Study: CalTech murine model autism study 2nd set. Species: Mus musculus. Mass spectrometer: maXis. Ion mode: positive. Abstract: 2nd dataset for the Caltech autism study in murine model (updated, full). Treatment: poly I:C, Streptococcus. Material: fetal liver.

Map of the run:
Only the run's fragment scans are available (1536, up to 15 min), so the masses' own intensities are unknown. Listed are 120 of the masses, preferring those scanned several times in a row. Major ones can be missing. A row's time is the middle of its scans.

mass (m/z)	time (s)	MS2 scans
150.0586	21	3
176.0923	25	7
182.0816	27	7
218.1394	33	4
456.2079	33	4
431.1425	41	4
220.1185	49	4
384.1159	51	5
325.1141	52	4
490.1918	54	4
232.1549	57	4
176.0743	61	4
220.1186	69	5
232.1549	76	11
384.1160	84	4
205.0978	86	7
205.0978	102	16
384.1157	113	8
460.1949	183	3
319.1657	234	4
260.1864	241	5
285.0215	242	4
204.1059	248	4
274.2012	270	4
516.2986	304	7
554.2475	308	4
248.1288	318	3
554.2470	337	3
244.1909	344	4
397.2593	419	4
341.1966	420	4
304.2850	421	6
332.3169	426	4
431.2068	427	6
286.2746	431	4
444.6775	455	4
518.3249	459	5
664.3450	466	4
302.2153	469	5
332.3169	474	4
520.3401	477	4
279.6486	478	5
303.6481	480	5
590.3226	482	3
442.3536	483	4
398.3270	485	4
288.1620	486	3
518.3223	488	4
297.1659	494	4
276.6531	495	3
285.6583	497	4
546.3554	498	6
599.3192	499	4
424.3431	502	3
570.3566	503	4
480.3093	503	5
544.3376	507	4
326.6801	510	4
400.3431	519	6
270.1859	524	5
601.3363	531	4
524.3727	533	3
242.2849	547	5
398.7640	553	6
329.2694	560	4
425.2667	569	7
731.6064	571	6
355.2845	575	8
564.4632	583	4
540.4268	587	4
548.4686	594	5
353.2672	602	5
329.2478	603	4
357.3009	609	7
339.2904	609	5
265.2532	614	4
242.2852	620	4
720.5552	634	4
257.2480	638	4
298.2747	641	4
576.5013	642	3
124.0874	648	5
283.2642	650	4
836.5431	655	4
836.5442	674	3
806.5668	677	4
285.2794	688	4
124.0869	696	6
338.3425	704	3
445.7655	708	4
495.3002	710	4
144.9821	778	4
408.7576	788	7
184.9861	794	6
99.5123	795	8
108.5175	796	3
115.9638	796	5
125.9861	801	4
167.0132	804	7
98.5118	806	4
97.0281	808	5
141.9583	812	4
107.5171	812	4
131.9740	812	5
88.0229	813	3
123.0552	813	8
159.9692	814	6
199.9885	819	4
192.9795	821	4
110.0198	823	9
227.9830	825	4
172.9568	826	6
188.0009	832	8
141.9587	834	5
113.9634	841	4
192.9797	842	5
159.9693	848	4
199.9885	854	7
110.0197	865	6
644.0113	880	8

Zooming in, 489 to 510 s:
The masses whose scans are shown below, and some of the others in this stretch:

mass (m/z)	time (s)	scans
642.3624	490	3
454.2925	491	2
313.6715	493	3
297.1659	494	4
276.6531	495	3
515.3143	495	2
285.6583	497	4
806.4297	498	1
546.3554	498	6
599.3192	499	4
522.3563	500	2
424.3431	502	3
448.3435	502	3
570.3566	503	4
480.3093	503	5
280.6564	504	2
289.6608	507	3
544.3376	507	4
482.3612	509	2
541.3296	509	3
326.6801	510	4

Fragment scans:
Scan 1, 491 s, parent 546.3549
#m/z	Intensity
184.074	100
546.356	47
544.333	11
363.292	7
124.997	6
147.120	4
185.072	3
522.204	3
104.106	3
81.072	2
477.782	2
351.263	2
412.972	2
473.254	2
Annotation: Composition C26H54NNaO7P+; not identified further. Class: Glycerophospholipids. A better scan would help confirm this.

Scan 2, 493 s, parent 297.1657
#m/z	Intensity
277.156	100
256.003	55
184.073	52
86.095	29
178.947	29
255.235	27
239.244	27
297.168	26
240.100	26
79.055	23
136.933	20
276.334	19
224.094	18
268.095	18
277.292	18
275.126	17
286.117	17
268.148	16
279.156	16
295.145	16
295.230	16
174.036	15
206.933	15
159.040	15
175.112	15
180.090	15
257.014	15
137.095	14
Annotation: Fragments with one fitting formula: 86.095 C5H12N+, 79.055 C6H7+.

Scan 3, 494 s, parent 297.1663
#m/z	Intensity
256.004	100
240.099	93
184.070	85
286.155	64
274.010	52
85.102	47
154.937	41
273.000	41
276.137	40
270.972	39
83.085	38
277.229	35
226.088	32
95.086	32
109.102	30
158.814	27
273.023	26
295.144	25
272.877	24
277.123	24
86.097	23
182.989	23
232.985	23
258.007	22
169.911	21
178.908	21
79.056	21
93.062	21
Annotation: Fragments with one fitting formula: 95.086 C7H11+, 86.097 C5H12N+, 85.102 C6H13+, 83.085 C6H11+. Commonly read as 86.097 (leucine or isoleucine immonium), though other structures fit.

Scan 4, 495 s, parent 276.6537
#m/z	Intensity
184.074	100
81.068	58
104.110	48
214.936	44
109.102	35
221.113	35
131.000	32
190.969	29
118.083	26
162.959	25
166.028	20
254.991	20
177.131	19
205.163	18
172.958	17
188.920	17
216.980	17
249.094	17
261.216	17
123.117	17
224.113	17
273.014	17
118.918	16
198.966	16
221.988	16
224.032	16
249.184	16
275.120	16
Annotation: Unassigned.

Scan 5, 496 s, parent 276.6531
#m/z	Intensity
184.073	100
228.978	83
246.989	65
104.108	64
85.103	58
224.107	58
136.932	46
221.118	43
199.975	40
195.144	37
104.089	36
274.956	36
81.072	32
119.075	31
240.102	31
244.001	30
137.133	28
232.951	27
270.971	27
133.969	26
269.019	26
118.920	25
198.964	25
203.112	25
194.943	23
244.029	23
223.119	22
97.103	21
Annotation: Unassigned.

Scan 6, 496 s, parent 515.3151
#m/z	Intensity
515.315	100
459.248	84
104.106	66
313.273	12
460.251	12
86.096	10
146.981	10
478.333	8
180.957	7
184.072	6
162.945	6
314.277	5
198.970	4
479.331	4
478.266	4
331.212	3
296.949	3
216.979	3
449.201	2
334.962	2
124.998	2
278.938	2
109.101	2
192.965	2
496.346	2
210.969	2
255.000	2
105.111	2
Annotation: Formula candidates: C26H47N2O6S+, score 0.14. Precursor loses C4H8 to 459.248. Fragments with one fitting formula: 104.106 C5H14NO+, 86.096 C5H12N+. Commonly read as 104.106 (choline), though other structures fit.

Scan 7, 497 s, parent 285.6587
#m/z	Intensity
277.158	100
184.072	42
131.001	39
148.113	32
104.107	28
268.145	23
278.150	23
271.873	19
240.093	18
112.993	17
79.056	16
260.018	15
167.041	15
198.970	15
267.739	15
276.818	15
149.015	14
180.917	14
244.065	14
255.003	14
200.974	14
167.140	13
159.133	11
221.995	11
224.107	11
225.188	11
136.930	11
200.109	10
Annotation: No annotation.

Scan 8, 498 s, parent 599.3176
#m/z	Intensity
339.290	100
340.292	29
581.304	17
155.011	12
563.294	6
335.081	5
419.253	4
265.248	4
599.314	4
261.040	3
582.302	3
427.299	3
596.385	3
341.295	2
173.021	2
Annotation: C27H52O12P+; most likely C27H51O12P as [M+H]+. No structure assigned. Class: Glycerophospholipids.
Annotated peaks: 599.314: precursor; 581.304: C27H50O11P+; 563.294: C27H48O10P+; 419.253: C21H40O6P+; 339.290: C21H39O3+; 155.011: C3H8O5P+

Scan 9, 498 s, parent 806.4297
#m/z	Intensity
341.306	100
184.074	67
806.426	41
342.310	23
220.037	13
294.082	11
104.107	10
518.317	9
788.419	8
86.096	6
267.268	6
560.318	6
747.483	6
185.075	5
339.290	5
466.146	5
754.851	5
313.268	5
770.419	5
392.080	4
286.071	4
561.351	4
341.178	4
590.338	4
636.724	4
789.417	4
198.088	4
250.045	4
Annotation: Fragments with one fitting formula: 104.107 C5H14NO+, 86.096 C5H12N+.

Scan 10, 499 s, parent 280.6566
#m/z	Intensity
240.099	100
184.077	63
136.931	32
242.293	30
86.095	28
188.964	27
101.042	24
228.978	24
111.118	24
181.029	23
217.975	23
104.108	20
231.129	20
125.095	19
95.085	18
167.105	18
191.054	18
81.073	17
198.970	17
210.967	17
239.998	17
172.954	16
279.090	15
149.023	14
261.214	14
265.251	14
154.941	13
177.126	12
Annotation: Likely inorganic or metal-containing ion. A better scan would help confirm this.

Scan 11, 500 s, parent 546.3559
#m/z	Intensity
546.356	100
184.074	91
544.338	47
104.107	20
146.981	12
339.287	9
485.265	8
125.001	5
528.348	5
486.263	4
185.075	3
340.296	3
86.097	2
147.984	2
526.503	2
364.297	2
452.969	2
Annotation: Probably LPC 20:3, C28H52NO7P, as [M+H]+.
Annotated peaks: 546.356: precursor; 339.287: C21H39O3+; 184.074: C5H15NO4P+; 104.107: C5H14NO+

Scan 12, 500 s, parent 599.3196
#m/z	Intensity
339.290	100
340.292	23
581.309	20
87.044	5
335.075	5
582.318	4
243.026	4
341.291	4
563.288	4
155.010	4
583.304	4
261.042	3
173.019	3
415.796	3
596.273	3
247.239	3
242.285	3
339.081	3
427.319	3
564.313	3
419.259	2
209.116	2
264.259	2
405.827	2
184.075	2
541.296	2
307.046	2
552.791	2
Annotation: Probably LPI 18:1, C27H51O12P, as [M+H]+.
Annotated peaks: 581.309: C27H50O11P+; 339.290: C21H39O3+; 335.075: C9H20O11P+; 243.026: C6H12O8P+; 87.044: C4H7O2+

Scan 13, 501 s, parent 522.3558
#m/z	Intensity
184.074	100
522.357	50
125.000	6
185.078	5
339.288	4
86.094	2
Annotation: Composition C26H53NO7P+; not identified further. Class: Glycerophospholipids.
Annotated peaks: 522.357: precursor; 339.288: C21H39O3+; 184.074: C5H15NO4P+; 125.000: C2H6O4P+

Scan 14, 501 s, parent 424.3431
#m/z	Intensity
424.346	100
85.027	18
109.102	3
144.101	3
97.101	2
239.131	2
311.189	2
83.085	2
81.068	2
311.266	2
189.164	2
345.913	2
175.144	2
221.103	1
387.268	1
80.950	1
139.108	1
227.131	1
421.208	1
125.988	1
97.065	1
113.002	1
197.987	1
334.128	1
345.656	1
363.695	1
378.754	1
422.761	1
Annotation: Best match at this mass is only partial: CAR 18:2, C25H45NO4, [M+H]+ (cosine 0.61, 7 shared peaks). Formula candidates: C25H46NO4+, score 0.62. Under C25H46NO4+: assigned ions: 189.164 C14H21+, 144.101 C7H14NO2+, 109.102 C8H13+, 97.101 C7H13+, 97.065 C6H9O+, 85.027 C4H5O2+, 83.085 C6H11+.

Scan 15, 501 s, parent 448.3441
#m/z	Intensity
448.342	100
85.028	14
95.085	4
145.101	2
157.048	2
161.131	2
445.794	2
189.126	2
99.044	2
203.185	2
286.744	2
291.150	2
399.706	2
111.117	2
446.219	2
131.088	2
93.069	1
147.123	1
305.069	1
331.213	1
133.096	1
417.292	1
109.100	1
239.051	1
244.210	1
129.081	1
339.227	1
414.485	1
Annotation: Best ion formula, uncertain: C27H46NO4+.
Annotated peaks: 448.342: precursor; 189.126: C13H17O+; 161.131: C12H17+; 157.048: C7H9O4+; 145.101: C11H13+; 111.117: C8H15+; 109.100: C8H13+; 99.044: C5H7O2+; 95.085: C7H11+; 93.069: C7H9+; 85.028: C4H5O2+

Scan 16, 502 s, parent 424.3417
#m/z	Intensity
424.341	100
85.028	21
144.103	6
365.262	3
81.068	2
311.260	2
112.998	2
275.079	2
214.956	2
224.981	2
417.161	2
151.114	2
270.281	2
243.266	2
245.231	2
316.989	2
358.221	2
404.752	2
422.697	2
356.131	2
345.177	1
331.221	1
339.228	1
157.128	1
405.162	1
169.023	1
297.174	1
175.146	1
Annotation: Composition C25H46NO4+; not identified further. Class: Fatty Acyls.
Annotated peaks: 424.341: precursor; 270.281: C17H36NO+; 144.103: C7H14NO2+; 85.028: C4H5O2+

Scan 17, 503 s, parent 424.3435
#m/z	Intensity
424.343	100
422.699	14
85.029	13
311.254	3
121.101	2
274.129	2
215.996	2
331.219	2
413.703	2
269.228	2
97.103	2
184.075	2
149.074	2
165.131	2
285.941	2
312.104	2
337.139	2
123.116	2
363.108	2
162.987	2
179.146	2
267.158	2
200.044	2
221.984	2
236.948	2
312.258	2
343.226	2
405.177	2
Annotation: Best ion formula, uncertain: C25H46NO4+.

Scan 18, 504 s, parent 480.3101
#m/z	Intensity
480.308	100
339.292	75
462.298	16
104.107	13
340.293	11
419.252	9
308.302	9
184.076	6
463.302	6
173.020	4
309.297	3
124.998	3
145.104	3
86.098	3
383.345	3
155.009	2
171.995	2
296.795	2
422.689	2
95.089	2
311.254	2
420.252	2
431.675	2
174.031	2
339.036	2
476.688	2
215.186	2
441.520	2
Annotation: Composition C23H47NO7P+; not identified further. A better scan would help confirm this.

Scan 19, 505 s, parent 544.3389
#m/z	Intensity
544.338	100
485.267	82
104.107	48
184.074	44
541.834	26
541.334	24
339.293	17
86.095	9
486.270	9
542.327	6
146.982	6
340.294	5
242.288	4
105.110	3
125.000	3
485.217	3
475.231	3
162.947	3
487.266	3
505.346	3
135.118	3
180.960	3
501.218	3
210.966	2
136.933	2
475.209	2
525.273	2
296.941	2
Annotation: Best ion formula, uncertain: C26H52NNaO7P+. A better scan would help confirm this.

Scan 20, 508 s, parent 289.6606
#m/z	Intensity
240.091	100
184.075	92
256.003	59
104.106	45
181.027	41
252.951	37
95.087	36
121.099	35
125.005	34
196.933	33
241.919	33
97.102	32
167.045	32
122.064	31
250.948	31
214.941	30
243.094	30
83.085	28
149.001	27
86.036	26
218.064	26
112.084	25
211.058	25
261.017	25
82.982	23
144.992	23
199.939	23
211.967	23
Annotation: Fragments with one fitting formula: 83.085 C6H11+.

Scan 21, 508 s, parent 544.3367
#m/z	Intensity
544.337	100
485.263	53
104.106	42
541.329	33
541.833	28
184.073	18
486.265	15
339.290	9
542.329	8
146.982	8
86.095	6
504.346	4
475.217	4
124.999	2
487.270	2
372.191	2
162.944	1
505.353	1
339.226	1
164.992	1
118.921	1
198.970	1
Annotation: C26H52NNaO7P+; most likely C26H52NO7P as [M+Na]+. No structure assigned. Class: Glycerophospholipids.
Annotated peaks: 544.337: precursor; 504.346: C26H51NO6P+; 485.263: C23H43NaO7P+; 339.290: C21H39O3+; 146.982: C2H5NaO4P+; 104.106: C5H14NO+

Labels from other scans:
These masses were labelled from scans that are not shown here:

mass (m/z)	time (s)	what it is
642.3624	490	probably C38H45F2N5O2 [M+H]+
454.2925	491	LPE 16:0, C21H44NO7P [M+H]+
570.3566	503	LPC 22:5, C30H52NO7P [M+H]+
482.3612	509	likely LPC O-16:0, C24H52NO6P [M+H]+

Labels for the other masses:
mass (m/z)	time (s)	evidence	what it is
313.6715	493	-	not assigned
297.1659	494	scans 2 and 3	not assigned
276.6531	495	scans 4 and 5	not assigned
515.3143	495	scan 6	not assigned
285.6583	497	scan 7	not assigned
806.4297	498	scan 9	not assigned
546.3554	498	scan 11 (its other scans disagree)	likely LPC 20:3, C28H52NO7P [M+H]+
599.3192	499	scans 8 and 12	likely LPI 18:1, C27H51O12P [M+H]+
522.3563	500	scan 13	C26H53NO7P+
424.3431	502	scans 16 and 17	C25H46NO4+
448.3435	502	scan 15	tentatively C27H46NO4+
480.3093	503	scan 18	probably C23H47NO7P+
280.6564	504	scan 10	probably an inorganic or metal-containing ion
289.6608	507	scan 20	not assigned
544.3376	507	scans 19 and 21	probably C26H52NO7P [M+Na]+
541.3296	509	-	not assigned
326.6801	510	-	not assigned